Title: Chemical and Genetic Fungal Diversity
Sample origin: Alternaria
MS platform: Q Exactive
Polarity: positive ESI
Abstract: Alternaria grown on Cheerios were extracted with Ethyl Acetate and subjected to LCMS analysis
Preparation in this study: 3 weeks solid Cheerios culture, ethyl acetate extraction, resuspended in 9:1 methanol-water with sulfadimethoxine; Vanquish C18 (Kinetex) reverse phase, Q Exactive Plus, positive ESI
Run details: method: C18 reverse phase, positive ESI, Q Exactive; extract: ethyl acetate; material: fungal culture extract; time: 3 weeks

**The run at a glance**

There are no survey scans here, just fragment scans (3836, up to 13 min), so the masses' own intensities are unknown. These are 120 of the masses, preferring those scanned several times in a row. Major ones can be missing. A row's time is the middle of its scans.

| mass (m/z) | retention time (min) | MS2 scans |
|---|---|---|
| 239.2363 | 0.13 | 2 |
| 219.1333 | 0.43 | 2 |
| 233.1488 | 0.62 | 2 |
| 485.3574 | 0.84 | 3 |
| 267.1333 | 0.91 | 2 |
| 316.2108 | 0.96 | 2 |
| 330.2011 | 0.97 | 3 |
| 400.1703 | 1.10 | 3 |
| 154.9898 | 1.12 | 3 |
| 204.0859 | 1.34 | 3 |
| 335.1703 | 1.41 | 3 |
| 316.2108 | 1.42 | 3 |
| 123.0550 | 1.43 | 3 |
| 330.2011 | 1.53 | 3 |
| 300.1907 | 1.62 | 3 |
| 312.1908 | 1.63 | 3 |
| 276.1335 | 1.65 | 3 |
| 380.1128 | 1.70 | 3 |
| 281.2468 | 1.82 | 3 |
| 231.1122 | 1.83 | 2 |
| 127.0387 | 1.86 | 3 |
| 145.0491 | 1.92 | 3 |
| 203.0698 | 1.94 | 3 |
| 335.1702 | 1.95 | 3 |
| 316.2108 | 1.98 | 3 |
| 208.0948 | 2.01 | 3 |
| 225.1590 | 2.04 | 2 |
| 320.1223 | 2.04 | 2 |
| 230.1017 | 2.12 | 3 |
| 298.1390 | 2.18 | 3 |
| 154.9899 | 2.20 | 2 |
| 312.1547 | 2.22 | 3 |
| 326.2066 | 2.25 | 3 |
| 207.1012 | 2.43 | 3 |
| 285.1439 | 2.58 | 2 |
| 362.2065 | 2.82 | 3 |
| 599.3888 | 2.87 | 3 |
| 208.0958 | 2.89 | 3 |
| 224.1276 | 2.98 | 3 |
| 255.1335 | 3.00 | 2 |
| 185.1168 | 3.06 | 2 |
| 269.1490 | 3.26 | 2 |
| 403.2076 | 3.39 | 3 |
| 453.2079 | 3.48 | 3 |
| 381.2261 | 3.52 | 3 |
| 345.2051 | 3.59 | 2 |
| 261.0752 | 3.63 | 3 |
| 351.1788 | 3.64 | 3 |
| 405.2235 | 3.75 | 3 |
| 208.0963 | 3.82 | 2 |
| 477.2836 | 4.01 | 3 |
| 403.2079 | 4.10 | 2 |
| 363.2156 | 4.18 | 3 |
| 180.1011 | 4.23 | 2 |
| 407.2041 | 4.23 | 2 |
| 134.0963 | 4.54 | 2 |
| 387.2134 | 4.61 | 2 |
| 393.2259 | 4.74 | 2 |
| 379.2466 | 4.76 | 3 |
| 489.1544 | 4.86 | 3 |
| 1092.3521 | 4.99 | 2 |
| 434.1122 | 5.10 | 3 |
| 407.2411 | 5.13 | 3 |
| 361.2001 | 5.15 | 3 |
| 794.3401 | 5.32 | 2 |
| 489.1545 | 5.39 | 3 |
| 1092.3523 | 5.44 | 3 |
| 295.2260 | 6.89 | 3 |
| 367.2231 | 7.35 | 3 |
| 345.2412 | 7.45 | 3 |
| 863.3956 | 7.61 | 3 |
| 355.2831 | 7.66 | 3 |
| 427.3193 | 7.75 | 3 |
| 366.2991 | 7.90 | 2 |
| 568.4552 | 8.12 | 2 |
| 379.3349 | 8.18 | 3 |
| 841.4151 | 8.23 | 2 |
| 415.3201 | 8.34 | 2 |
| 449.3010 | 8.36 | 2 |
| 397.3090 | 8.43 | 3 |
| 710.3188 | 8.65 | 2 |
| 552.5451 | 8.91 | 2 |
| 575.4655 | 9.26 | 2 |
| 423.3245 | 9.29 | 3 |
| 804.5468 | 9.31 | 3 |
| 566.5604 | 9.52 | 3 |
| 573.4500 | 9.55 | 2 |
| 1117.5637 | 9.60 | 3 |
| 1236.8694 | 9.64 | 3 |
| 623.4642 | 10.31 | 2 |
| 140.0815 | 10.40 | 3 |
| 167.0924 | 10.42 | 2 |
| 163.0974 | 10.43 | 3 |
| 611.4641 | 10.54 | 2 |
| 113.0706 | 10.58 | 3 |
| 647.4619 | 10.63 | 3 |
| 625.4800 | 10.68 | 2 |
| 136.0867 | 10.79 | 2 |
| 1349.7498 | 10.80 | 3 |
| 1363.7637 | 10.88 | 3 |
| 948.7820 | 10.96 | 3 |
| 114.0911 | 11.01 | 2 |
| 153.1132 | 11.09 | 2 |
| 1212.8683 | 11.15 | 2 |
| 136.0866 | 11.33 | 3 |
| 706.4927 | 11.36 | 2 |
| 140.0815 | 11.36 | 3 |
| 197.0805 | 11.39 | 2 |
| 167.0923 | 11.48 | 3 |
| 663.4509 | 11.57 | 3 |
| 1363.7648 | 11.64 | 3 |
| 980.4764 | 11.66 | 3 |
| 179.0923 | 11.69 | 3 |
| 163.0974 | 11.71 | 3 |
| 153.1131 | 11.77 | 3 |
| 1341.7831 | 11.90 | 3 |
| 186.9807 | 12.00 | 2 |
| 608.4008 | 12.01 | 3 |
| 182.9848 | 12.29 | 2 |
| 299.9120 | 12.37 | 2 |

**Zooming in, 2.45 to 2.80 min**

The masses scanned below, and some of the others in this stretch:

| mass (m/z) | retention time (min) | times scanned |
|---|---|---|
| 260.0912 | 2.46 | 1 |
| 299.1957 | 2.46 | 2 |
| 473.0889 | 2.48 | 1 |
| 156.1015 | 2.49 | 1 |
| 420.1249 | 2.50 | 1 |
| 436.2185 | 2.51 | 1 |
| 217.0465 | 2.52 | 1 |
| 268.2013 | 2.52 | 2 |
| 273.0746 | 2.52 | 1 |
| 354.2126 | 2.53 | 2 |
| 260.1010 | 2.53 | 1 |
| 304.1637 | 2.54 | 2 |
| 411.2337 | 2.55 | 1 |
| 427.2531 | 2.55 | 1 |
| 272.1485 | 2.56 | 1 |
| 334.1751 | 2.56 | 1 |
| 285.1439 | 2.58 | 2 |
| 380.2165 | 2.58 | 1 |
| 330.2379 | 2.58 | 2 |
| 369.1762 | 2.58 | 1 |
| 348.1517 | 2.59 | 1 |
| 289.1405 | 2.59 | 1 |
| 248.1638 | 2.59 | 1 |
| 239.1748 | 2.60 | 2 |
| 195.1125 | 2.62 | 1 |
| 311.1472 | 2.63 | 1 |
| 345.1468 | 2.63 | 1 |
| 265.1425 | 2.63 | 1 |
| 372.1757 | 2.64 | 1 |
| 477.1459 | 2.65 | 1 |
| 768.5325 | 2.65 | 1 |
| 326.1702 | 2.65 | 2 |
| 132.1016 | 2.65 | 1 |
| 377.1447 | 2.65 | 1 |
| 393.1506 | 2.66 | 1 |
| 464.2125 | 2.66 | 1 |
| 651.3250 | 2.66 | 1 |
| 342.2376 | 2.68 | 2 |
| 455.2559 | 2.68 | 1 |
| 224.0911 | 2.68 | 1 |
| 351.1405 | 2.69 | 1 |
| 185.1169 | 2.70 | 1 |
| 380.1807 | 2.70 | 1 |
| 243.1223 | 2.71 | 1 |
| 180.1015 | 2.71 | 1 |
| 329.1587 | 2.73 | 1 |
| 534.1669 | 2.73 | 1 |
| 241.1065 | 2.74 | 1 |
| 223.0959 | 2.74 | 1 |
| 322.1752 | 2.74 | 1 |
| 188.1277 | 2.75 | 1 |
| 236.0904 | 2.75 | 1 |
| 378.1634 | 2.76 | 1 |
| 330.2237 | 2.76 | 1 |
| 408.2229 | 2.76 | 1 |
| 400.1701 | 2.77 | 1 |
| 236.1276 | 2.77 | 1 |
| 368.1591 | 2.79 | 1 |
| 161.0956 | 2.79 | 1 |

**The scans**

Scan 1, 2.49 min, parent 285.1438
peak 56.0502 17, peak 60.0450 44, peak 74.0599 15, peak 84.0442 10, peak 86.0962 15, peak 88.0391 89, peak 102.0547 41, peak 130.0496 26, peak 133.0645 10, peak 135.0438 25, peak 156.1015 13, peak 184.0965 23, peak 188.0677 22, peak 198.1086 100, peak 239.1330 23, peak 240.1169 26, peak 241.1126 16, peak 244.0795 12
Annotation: Losses from the precursor: C5H7NO3 to 156.1015. Small ions: 156.1015 C8H14NO2+, 130.0496 C5H8NO3+, 102.0547 C4H8NO2+, 88.0391 C3H6NO2+, 86.0962 C5H12N+, 84.0442 C4H6NO+, 74.0599 C3H8NO+. Formula: undetermined. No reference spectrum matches.

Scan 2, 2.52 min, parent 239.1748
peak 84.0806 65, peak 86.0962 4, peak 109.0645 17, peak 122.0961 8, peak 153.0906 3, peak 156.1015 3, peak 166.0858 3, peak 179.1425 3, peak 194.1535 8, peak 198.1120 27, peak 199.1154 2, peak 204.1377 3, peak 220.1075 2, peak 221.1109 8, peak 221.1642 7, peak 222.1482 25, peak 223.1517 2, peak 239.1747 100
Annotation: Best ion formula, uncertain: C13H23N2O2+. This spectrum alone may not be enough to confirm it.
Assigned peaks: 84.0806 = C5H10N+ | 86.0962 = C5H12N+ | 109.0645 = C7H9O+ | 122.0961 = C8H12N+ | 153.0906 = C9H13O2+ (C4H10N2 lost) | 156.1015 = C8H14NO2+ (C5H9N lost) | 166.0858 = C9H12NO2+ (C4H11N lost) | 179.1425 = C12H19O+ (CH4N2O lost) | 194.1535 = C12H20NO+ (CH3NO lost) | 204.1377 = C13H18NO+ (H2O + NH3 lost) | 221.1642 = C13H21N2O+ (H2O lost) | 222.1482 = C13H20NO2+ (NH3 lost) | 239.1747 = C13H23N2O2+ precursor

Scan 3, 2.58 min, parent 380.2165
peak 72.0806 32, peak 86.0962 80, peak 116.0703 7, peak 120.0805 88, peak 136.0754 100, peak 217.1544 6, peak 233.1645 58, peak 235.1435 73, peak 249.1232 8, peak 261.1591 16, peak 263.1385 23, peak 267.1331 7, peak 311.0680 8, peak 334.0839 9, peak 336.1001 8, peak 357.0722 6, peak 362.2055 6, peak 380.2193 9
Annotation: Likely formula C19H29N3O5 ([M+H]+, ion C19H30N3O5+).
Possible structures for C19H29N3O5 [M+H]+ (probability): Ile-Phe-Thr, CCC(C)C(N)C(=O)NC(Cc1ccccc1)C(=O)NC(C(=O)O)C(C)O 0.22 | Leu-Phe-Thr, CC(C)CC(N)C(=O)NC(Cc1ccccc1)C(=O)NC(C(=O)O)C(C)O 0.19 | not listed 0.59
Assigned peaks: 72.0806 = C4H10N+ | 86.0962 = C5H12N+ | 116.0703 = C5H10NO2+ | 120.0805 = C8H10N+ | 136.0754 = C8H10NO+ | 217.1544 = C10H21N2O3+ | 233.1645 = C14H21N2O+ | 235.1435 = C13H19N2O2+ | 249.1232 = C13H17N2O3+ | 261.1591 = C15H21N2O2+ | 263.1385 = C14H19N2O3+ | 267.1331 = C13H19N2O4+ | 362.2055 = C19H28N3O4+ (H2O lost) | 380.2193 = C19H30N3O5+ precursor

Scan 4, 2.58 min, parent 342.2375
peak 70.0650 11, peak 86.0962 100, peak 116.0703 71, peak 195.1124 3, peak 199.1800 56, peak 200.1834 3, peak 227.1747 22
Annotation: Tentatively Ile-Ile-Pro, CCC(C)C(N)C(=O)NC(C(=O)N1CCCC1C(=O)O)C(C)CC or a related isomer (C17H31N3O4, [M+H]+).
Possible structures for C17H31N3O4 [M+H]+ (probability): Ile-Ile-Pro, CCC(C)C(N)C(=O)NC(C(=O)N1CCCC1C(=O)O)C(C)CC 0.25 | Ile-Leu-Pro, CCC(C)C(N)C(=O)NC(CC(C)C)C(=O)N1CCCC1C(=O)O 0.08 | Leu-Ile-Pro, CCC(C)C(NC(=O)C(N)CC(C)C)C(=O)N1CCCC1C(=O)O 0.05 | Leu-Leu-Pro, CC(C)CC(N)C(=O)NC(CC(C)C)C(=O)N1CCCC1C(=O)O 0.05 | not listed 0.57
Assigned peaks: 70.0650 = C4H8N+ | 86.0962 = C5H12N+ | 116.0703 = C5H10NO2+ | 199.1800 = C11H23N2O+ | 227.1747 = C12H23N2O2+

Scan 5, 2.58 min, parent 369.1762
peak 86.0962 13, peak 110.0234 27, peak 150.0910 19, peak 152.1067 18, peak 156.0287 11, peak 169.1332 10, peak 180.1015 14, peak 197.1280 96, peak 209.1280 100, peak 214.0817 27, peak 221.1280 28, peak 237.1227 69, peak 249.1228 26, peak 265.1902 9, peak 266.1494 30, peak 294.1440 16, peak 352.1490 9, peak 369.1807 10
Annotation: Best ion formula, uncertain: C16H25N4O6+.
Assigned peaks: 86.0962 = C5H12N+ | 110.0234 = C5H4NO2+ | 150.0910 = C9H12NO+ | 152.1067 = C9H14NO+ | 156.0287 = C6H6NO4+ | 169.1332 = C9H17N2O+ | 180.1015 = C10H14NO2+ | 197.1280 = C10H17N2O2+ | 209.1280 = C11H17N2O2+ | 214.0817 = C8H12N3O4+ | 221.1280 = C12H17N2O2+ | 237.1227 = C12H17N2O3+ | 249.1228 = C13H17N2O3+ | 265.1902 = C15H25N2O2+ | 266.1494 = C13H20N3O3+ | 294.1440 = C14H20N3O4+ (C2H5NO2 lost) | 352.1490 = C16H22N3O6+ (NH3 lost)

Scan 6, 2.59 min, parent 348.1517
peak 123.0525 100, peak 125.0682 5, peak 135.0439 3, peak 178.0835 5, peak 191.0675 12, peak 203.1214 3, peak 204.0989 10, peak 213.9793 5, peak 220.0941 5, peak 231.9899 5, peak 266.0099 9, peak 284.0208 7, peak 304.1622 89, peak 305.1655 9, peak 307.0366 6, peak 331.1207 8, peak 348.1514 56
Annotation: Likely formula C15H23N3O5 ([M+Na]+, ion C15H23N3NaO5+).
Assigned peaks: 123.0525 = C4H8N2NaO+ | 125.0682 = C4H10N2NaO+ | 178.0835 = C8H13NNaO2+ | 191.0675 = C9H12NaO3+ | 204.0989 = C10H15NNaO2+ | 220.0941 = C10H15NNaO3+ | 304.1622 = C14H23N3NaO3+ (CO2 lost) | 348.1514 = C15H23N3NaO5+ precursor

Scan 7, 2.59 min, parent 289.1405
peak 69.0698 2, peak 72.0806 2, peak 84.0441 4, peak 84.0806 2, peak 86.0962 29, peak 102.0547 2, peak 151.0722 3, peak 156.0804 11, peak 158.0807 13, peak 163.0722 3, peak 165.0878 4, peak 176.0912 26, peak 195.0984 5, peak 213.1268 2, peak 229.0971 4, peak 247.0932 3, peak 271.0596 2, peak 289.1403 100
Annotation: Small ions: 158.0807 C7H12NO3+, 156.0804 C11H10N+, 102.0547 C4H8NO2+, 86.0962 C5H12N+, 84.0806 C5H10N+, 84.0441 C4H6NO+, 72.0806 C4H10N+, 69.0698 C5H9+. Formula: undetermined. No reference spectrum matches.

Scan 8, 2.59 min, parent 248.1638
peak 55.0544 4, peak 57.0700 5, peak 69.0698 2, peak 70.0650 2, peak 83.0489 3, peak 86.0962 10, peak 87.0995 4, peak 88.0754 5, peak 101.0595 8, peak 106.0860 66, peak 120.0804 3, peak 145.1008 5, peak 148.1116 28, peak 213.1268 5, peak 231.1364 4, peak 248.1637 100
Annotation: Best ion formula, uncertain: C15H22NO2+.
Assigned peaks: 55.0544 = C4H7+ | 57.0700 = C4H9+ | 86.0962 = C5H12N+ | 88.0754 = C4H10NO+ | 101.0595 = C5H9O2+ | 106.0860 = C4H12NO2+ | 120.0804 = C8H10N+ | 145.1008 = C11H13+ | 148.1116 = C10H14N+ | 213.1268 = C15H17O+ (H2O + NH3 lost) | 231.1364 = C15H19O2+ (NH3 lost) | 248.1637 = C15H22NO2+ precursor

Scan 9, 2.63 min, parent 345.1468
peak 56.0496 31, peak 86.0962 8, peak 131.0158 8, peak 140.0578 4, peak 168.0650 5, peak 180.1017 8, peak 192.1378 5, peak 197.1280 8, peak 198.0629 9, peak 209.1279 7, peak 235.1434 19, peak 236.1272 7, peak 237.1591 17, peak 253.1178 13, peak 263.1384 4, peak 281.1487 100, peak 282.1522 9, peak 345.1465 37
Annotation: Best ion formula, uncertain: C15H25N2O5S+.
Assigned peaks: 56.0496 = C3H6N+ | 86.0962 = C5H12N+ | 131.0158 = C5H7O2S+ | 168.0650 = C8H10NO3+ | 180.1017 = C10H14NO2+ | 192.1378 = C12H18NO+ | 197.1280 = C10H17N2O2+ | 209.1279 = C11H17N2O2+ | 235.1434 = C13H19N2O2+ | 236.1272 = C13H18NO3+ | 237.1591 = C13H21N2O2+ | 253.1178 = C12H17N2O4+ (C3H8OS lost) | 263.1384 = C14H19N2O3+ | 281.1487 = C14H21N2O4+ (CH4OS lost) | 345.1465 = C15H25N2O5S+ precursor

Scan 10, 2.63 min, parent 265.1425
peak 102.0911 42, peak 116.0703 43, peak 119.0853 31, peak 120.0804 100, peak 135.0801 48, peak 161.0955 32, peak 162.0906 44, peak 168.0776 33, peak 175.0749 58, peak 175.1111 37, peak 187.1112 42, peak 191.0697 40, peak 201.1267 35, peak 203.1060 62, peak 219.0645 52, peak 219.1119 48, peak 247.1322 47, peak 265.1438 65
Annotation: Losses from the precursor: H2O to 247.1322, CH2O2 + H2O to 201.1267, C6H10O4 to 119.0853. Small ions: 135.0801 C9H11O+, 120.0804 C8H10N+, 119.0853 C9H11+, 116.0703 C5H10NO2+, 102.0911 C5H12NO+. Formula: undetermined. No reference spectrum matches.

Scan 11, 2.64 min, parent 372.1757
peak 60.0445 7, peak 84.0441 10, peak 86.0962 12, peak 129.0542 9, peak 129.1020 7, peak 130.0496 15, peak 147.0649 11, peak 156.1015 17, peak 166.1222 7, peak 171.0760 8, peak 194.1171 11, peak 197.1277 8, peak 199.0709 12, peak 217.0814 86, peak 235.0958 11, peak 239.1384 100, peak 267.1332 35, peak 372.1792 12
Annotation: Best ion formula, uncertain: C16H26N3O7+.
Assigned peaks: 60.0445 = C2H6NO+ | 84.0441 = C4H6NO+ | 86.0962 = C5H12N+ | 129.0542 = C6H9O3+ | 129.1020 = C6H13N2O+ | 130.0496 = C5H8NO3+ | 147.0649 = C6H11O4+ | 156.1015 = C8H14NO2+ | 166.1222 = C10H16NO+ | 171.0760 = C7H11N2O3+ | 194.1171 = C11H16NO2+ | 197.1277 = C10H17N2O2+ | 199.0709 = C8H11N2O4+ | 217.0814 = C8H13N2O5+ | 235.0958 = C13H15O4+ | 239.1384 = C12H19N2O3+ | 267.1332 = C13H19N2O4+ | 372.1792 = C16H26N3O7+ precursor

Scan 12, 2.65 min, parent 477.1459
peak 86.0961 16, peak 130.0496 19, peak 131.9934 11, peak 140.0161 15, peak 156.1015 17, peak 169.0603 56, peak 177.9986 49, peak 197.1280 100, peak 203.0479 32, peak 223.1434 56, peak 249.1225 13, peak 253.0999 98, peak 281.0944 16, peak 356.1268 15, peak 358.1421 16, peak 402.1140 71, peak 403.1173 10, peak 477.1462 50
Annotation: Losses from the precursor: C2H5NO2 to 402.1140. Small ions: 169.0603 C7H9N2O3+, 156.1015 C8H14NO2+, 130.0496 C5H8NO3+, 86.0961 C5H12N+. Tentative formulas, best first: C18H29N4O7S2+, score 0.32. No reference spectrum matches.

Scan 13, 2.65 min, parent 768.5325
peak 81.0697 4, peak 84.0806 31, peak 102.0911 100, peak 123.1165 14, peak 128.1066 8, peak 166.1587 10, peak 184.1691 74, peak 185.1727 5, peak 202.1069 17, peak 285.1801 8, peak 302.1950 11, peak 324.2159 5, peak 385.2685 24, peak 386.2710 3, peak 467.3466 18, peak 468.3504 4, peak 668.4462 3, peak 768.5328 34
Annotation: Small ions: 166.1587 C11H20N+, 128.1066 C7H14NO+, 123.1165 C9H15+, 102.0911 C5H12NO+, 84.0806 C5H10N+. Formula: undetermined. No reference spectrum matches.

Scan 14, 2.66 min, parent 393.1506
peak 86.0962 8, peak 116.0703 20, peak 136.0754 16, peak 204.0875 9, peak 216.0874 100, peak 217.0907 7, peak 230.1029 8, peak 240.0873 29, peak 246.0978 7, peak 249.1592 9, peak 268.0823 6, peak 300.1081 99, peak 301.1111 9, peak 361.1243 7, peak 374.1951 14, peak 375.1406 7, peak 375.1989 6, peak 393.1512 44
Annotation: [M+H]+ of C16H20N6O6; best candidate, uncertain: COC(=O)NC(C(=O)OC)C(O)Cc1c(C)nc2n(C)c3nc[nH]c3c(=O)n12.
Possible structures for C16H20N6O6 [M+H]+ (probability): COC(=O)NC(C(=O)OC)C(O)Cc1c(C)nc2n(C)c3nc[nH]c3c(=O)n12 0.64 | COC(=O)NC(CC(O)c1c(C)nc2n(C)c3nc[nH]c3c(=O)n12)C(=O)OC (in silico) 0.03 | not listed 0.33
Assigned peaks: 86.0962 = C5H12N+ | 116.0703 = C5H10NO2+ | 136.0754 = C8H10NO+ | 204.0875 = C9H10N5O+ | 216.0874 = C10H10N5O+ | 230.1029 = C11H12N5O+ | 240.0873 = C12H10N5O+ | 246.0978 = C11H12N5O2+ | 249.1592 = C14H21N2O2+ | 268.0823 = C13H10N5O2+ | 300.1081 = C14H14N5O3+ (C2H7NO3 lost) | 361.1243 = C15H17N6O5+ (CH4O lost) | 375.1406 = C16H19N6O5+ (H2O lost) | 393.1512 = C16H21N6O6+ precursor

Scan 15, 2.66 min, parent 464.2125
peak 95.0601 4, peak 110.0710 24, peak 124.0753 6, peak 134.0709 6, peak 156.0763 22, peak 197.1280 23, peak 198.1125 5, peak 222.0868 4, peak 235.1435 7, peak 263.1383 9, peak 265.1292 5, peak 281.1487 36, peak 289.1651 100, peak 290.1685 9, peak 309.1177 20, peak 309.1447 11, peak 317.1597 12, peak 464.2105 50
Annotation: Best ion formula, uncertain: C21H30N5O7+.
Assigned peaks: 95.0601 = C5H7N2+ | 110.0710 = C5H8N3+ | 124.0753 = C7H10NO+ | 134.0709 = C7H8N3+ | 156.0763 = C6H10N3O2+ | 197.1280 = C10H17N2O2+ | 198.1125 = C10H16NO3+ | 235.1435 = C13H19N2O2+ | 263.1383 = C14H19N2O3+ | 265.1292 = C12H17N4O3+ | 281.1487 = C14H21N2O4+ | 289.1651 = C15H21N4O2+ | 309.1177 = C13H17N4O5+ | 309.1447 = C15H21N2O5+ | 464.2105 = C21H30N5O7+ precursor

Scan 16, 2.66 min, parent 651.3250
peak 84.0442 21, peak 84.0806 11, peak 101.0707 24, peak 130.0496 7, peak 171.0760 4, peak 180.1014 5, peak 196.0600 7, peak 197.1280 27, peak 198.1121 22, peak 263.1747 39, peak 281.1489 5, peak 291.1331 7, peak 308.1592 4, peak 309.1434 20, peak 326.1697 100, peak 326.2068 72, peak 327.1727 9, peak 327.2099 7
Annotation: Small ions: 130.0496 C5H8NO3+, 101.0707 C4H9N2O+, 84.0806 C5H10N+, 84.0442 C4H6NO+. Formula: undetermined. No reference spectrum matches.

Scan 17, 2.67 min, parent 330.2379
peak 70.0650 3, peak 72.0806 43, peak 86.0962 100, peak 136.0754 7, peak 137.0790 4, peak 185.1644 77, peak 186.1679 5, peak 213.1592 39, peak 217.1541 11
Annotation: Likely formula C16H31N3O4 ([M+H]+, ion C16H32N3O4+). Class: Polypeptides.
Possible structures for C16H31N3O4 [M+H]+ (probability): Leu-Val-Val, CC(C)CC(N)C(=O)NC(C(=O)NC(C(=O)O)C(C)C)C(C)C 0.11 | Ile-Val-Val, CCC(C)C(N)C(=O)NC(C(=O)NC(C(=O)O)C(C)C)C(C)C 0.05 | Val-Ile-Val, CCC(C)C(NC(=O)C(N)C(C)C)C(=O)NC(C(=O)O)C(C)C 0.05 | Val-Leu-Val, CC(C)CC(NC(=O)C(N)C(C)C)C(=O)NC(C(=O)O)C(C)C 0.03 | not listed 0.76
Assigned peaks: 72.0806 = C4H10N+ | 86.0962 = C5H12N+ | 136.0754 = C8H10NO+ | 185.1644 = C10H21N2O+ | 213.1592 = C11H21N2O2+ | 217.1541 = C10H21N2O3+

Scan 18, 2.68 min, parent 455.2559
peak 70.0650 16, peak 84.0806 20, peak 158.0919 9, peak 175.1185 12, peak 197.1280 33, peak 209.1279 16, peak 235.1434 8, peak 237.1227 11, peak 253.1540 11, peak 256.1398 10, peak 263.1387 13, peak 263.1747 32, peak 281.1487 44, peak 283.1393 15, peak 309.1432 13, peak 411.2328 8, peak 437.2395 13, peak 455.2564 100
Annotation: Small ions: 158.0919 C6H12N3O2+, 84.0806 C5H10N+, 70.0650 C4H8N+. Formula: undetermined. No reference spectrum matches.

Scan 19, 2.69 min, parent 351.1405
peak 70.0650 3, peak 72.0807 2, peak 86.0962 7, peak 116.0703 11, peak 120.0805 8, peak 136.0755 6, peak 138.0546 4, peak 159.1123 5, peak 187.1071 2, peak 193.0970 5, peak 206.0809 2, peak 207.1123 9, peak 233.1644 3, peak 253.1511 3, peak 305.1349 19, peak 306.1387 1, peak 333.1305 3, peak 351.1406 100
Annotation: Losses from the precursor: H2O to 333.1305, CH2O2 to 305.1349. Tentative formulas, best first: C14H19N6O5+, score 0.79. The first would be C14H18N6O5 as [M+H]+. Assuming C14H19N6O5+: assigned product ions: 333.1305 C14H17N6O4+, 305.1349 C13H17N6O3+, 207.1123 C11H15N2O2+, 206.0809 C11H12NO3+, 193.0970 C10H13N2O2+, 187.1071 C8H15N2O3+, 159.1123 C7H15N2O2+, 138.0546 C7H8NO2+, 136.0755 C8H10NO+, 120.0805 C8H10N+, 116.0703 C5H10NO2+, 86.0962 C5H12N+, 72.0807 C4H10N+, 70.0650 C4H8N+. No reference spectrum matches.

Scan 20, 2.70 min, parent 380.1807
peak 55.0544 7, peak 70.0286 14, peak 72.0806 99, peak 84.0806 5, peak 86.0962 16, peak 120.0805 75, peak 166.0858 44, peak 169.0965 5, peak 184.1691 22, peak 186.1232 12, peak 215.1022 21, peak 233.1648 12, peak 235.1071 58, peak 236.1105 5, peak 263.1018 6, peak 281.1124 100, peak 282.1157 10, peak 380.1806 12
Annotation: Tentatively Val-Asp-Phe, CC(C)C(N)C(=O)NC(CC(=O)O)C(=O)NC(Cc1ccccc1)C(=O)O or a related isomer (C18H25N3O6, [M+H]+).
Assigned peaks: 55.0544 = C4H7+ | 70.0286 = C3H4NO+ | 72.0806 = C4H10N+ | 84.0806 = C5H10N+ | 86.0962 = C5H12N+ | 120.0805 = C8H10N+ | 166.0858 = C9H12NO2+ | 169.0965 = C8H13N2O2+ | 184.1691 = C11H22NO+ | 186.1232 = C8H16N3O2+ | 215.1022 = C9H15N2O4+ | 233.1648 = C14H21N2O+ | 235.1071 = C12H15N2O3+ | 263.1018 = C13H15N2O4+ | 281.1124 = C13H17N2O5+ (C5H9NO lost) | 380.1806 = C18H26N3O6+ precursor

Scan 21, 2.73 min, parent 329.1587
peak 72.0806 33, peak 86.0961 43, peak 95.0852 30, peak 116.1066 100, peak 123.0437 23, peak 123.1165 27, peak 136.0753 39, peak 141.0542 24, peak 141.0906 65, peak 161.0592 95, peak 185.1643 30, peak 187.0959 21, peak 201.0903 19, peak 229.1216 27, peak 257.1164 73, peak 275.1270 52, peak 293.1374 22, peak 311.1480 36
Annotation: Losses from the precursor: H2O to 311.1480, 2 H2O to 293.1374, 3 H2O to 275.1270. Small ions: 141.0906 C8H13O2+, 141.0542 C7H9O3+, 136.0753 C8H10NO+, 123.1165 C9H15+, 123.0437 C7H7O2+, 116.1066 C6H14NO+, 95.0852 C7H11+, 86.0961 C5H12N+, 72.0806 C4H10N+. Formula: undetermined. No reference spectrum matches.

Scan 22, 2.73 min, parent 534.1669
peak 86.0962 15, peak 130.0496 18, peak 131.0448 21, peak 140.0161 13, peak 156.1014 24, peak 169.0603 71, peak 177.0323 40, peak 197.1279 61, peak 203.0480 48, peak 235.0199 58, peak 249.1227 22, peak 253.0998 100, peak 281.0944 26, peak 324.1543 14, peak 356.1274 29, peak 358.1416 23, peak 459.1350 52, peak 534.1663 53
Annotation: Losses from the precursor: C2H5NO2 to 459.1350. Small ions: 169.0603 C7H9N2O3+, 156.1014 C8H14NO2+, 130.0496 C5H8NO3+, 86.0962 C5H12N+. Formula: undetermined. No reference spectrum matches.

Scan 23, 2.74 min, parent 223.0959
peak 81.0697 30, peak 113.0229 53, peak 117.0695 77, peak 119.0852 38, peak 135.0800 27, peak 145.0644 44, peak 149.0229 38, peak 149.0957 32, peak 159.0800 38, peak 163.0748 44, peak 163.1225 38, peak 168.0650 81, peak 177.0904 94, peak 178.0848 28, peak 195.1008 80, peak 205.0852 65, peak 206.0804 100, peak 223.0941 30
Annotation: Likely formula C12H14O4 ([M+H]+, ion C12H15O4+).
Possible structures for C12H14O4 [M+H]+ (probability): COC(=O)C1=CC(=O)C(C)(C2=CCCC2)O1 0.07 | COC12C=CC(CC1)CC21CC(=O)OC1=O 0.03 | not listed 0.90
Assigned peaks: 81.0697 = C6H9+ | 113.0229 = C5H5O3+ | 117.0695 = C9H9+ | 119.0852 = C9H11+ | 135.0800 = C9H11O+ (C3H4O3 lost) | 145.0644 = C10H9O+ (C2H6O3 lost) | 149.0229 = C8H5O3+ (C4H10O lost) | 149.0957 = C10H13O+ (C2H2O3 lost) | 159.0800 = C11H11O+ (CH2O2 + H2O lost) | 163.0748 = C10H11O2+ (C2H4O2 lost) | 177.0904 = C11H13O2+ (CH2O2 lost) | 195.1008 = C11H15O3+ (CO lost) | 205.0852 = C12H13O3+ (H2O lost) | 223.0941 = C12H15O4+ precursor

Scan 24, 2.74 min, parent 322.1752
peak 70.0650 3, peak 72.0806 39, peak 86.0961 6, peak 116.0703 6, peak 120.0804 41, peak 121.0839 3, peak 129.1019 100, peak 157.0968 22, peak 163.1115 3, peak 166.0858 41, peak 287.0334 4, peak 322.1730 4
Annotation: Tentatively Val-Gly-Phe, CC(C)C(N)C(=O)NCC(=O)NC(Cc1ccccc1)C(=O)O or a related isomer (C16H23N3O4, [M+H]+). Class: Polypeptides.
Assigned peaks: 72.0806 = C4H10N+ | 86.0961 = C5H12N+ | 116.0703 = C5H10NO2+ | 120.0804 = C8H10N+ | 129.1019 = C6H13N2O+ | 157.0968 = C7H13N2O2+ | 166.0858 = C9H12NO2+ | 322.1730 = C16H24N3O4+ precursor

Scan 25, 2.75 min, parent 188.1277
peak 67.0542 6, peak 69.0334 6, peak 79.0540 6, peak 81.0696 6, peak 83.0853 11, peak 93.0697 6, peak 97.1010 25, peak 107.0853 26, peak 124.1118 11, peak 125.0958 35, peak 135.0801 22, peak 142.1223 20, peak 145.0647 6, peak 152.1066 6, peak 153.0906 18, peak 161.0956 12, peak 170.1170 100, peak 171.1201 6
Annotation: [M+H]+ of C9H17NO3; best candidate, uncertain: 9-amino-9-oxononanoic acid, NC(=O)CCCCCCCC(=O)O.
Possible structures for C9H17NO3 [M+H]+ (probability): 9-amino-9-oxononanoic acid, NC(=O)CCCCCCCC(=O)O 0.50 | 8-amino-7-oxononanoic acid, CC(N)C(=O)CCCCCC(=O)O 0.07 | 8-amino-2-methyl-8-oxooctanoic acid, CC(CCCCCC(N)=O)C(=O)O 0.05 | not listed 0.38
Assigned peaks: 67.0542 = C5H7+ | 69.0334 = C4H5O+ | 79.0540 = C6H7+ | 81.0696 = C6H9+ | 83.0853 = C6H11+ | 93.0697 = C7H9+ | 97.1010 = C7H13+ (C2H5NO3 lost) | 107.0853 = C8H11+ | 124.1118 = C8H14N+ (CH2O2 + H2O lost) | 125.0958 = C8H13O+ (CH5NO2 lost) | 135.0801 = C9H11O+ (2 H2O + NH3 lost) | 142.1223 = C8H16NO+ (CH2O2 lost) | 152.1066 = C9H14NO+ (2 H2O lost) | 153.0906 = C9H13O2+ (H2O + NH3 lost) | 170.1170 = C9H16NO2+ (H2O lost)

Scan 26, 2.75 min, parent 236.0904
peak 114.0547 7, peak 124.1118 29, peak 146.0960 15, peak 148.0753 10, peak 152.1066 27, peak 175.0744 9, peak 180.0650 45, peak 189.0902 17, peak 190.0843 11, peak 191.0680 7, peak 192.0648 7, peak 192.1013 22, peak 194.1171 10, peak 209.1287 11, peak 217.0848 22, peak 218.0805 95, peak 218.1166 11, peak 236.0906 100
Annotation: The ion is C12H14NO4+. A better scan would help confirm this.
Assigned peaks: 114.0547 = C5H8NO2+ | 146.0960 = C10H12N+ (C2H2O4 lost) | 148.0753 = C9H10NO+ (C3H4O3 lost) | 152.1066 = C9H14NO+ (C3O3 lost) | 175.0744 = C11H11O2+ (CH3NO2 lost) | 180.0650 = C9H10NO3+ (C3H4O lost) | 192.0648 = C10H10NO3+ (C2H4O lost) | 192.1013 = C11H14NO2+ (CO2 lost) | 218.0805 = C12H12NO3+ (H2O lost) | 236.0906 = C12H14NO4+ precursor

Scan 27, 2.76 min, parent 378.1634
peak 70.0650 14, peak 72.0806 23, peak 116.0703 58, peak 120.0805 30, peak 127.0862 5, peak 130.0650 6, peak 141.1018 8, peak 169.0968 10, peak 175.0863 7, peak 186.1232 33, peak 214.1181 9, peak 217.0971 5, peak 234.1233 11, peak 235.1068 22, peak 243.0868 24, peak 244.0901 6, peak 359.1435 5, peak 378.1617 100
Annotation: Small ions: 169.0968 C8H13N2O2+, 141.1018 C7H13N2O+, 130.0650 C9H8N+, 127.0862 C6H11N2O+, 120.0805 C8H10N+, 116.0703 C5H10NO2+, 72.0806 C4H10N+, 70.0650 C4H8N+. Formula: undetermined. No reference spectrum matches.

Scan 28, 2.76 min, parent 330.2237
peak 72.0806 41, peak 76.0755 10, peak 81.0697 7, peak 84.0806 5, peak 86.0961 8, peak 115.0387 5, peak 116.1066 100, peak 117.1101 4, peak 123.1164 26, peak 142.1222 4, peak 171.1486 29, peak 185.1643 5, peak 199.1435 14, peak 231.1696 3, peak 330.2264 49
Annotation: Small ions: 123.1164 C9H15+, 116.1066 C6H14NO+, 86.0961 C5H12N+, 81.0697 C6H9+, 76.0755 C3H10NO+, 72.0806 C4H10N+. Formula: undetermined. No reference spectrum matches.

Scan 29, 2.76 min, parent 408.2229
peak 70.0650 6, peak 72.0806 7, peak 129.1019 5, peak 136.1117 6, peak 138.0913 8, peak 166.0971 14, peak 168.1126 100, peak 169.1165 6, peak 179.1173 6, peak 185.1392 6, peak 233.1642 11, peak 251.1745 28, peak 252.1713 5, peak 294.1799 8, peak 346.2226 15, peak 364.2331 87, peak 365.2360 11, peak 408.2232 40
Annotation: Losses from the precursor: CO2 to 364.2331. Small ions: 168.1126 C8H14N3O+, 166.0971 C8H12N3O+, 138.0913 C8H12NO+, 136.1117 C9H14N+, 129.1019 C6H13N2O+, 72.0806 C4H10N+, 70.0650 C4H8N+. Tentative formulas, best first: C19H30N5O5+, score 0.31. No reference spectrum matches.

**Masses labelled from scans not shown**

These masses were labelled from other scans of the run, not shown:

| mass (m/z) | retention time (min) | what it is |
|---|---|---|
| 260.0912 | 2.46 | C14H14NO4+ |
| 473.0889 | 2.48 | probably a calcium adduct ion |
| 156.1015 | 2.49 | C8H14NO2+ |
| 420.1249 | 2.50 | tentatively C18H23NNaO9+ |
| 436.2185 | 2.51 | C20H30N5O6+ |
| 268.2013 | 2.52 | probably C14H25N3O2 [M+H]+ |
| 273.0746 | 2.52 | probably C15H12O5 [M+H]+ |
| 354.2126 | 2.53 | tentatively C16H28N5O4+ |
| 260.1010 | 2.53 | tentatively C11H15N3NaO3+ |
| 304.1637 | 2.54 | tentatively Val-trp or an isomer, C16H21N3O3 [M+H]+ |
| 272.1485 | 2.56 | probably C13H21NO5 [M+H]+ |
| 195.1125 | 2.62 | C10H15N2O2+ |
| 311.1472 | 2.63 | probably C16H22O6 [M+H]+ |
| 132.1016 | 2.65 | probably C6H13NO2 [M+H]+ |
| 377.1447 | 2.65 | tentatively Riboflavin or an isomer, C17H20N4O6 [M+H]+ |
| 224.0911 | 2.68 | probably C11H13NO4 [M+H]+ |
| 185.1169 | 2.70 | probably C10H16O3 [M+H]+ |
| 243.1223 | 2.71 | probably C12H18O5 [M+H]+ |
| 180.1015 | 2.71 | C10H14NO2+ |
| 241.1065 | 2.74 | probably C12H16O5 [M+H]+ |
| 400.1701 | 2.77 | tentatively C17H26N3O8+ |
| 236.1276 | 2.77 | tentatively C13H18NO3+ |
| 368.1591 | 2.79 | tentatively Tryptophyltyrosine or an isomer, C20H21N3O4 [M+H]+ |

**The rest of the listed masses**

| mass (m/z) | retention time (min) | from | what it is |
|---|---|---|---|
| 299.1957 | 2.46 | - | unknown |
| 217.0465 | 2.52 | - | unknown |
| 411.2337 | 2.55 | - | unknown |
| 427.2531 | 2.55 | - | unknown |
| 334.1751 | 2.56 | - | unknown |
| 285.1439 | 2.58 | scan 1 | unknown |
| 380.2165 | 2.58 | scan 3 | probably C19H29N3O5 [M+H]+ |
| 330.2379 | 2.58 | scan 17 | probably C16H31N3O4 [M+H]+ |
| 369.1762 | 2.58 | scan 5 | tentatively C16H25N4O6+ |
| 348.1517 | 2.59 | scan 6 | probably C15H23N3O5 [M+Na]+ |
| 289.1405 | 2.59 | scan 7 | unknown |
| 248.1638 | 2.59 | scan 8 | tentatively C15H22NO2+ |
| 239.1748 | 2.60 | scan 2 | tentatively C13H23N2O2+ |
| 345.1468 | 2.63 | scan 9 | tentatively C15H25N2O5S+ |
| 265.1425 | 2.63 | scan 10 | unknown |
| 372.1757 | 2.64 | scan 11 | tentatively C16H26N3O7+ |
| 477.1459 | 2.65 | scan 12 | unknown |
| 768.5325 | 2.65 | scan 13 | unknown |
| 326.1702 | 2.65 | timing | probably [M+H]+ of the molecule that gives 348.1517 (C15H23N3O5) |
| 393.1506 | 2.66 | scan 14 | tentatively COC(=O)NC(C(=O)OC)C(O)Cc1c(C)nc2n(C)c3nc[nH]c3c(=O)n12, C16H20N6O6 [M+H]+ |
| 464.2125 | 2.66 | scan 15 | tentatively C21H30N5O7+ |
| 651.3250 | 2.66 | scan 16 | unknown |
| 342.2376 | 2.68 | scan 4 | tentatively Ile-Ile-Pro or an isomer, C17H31N3O4 [M+H]+ |
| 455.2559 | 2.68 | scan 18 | unknown |
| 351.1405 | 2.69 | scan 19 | unknown |
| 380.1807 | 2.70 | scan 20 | tentatively Val-Asp-Phe or an isomer, C18H25N3O6 [M+H]+ |
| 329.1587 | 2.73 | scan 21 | unknown |
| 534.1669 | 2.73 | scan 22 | unknown |
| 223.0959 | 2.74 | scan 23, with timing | probably [M+H-H2O]+ of the molecule that gives 241.1065 (C12H16O5) |
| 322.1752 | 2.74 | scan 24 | tentatively Val-Gly-Phe or an isomer, C16H23N3O4 [M+H]+ |
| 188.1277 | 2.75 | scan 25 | tentatively 9-amino-9-oxononanoic acid, C9H17NO3 [M+H]+ |
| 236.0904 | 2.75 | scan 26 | probably C12H14NO4+ |
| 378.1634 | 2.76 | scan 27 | unknown |
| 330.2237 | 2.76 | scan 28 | unknown |
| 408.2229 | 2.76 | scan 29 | unknown |
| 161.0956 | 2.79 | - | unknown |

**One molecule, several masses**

- At 2.59 min, 2 masses probably come from one molecule, C15H23N3O5: 348.1517 [M+Na]+ and 326.1702 [M+H]+.
- At 2.74 min, 2 masses probably come from one molecule, C12H16O5: 241.1065 [M+H]+ and 223.0959 [M+H-H2O]+.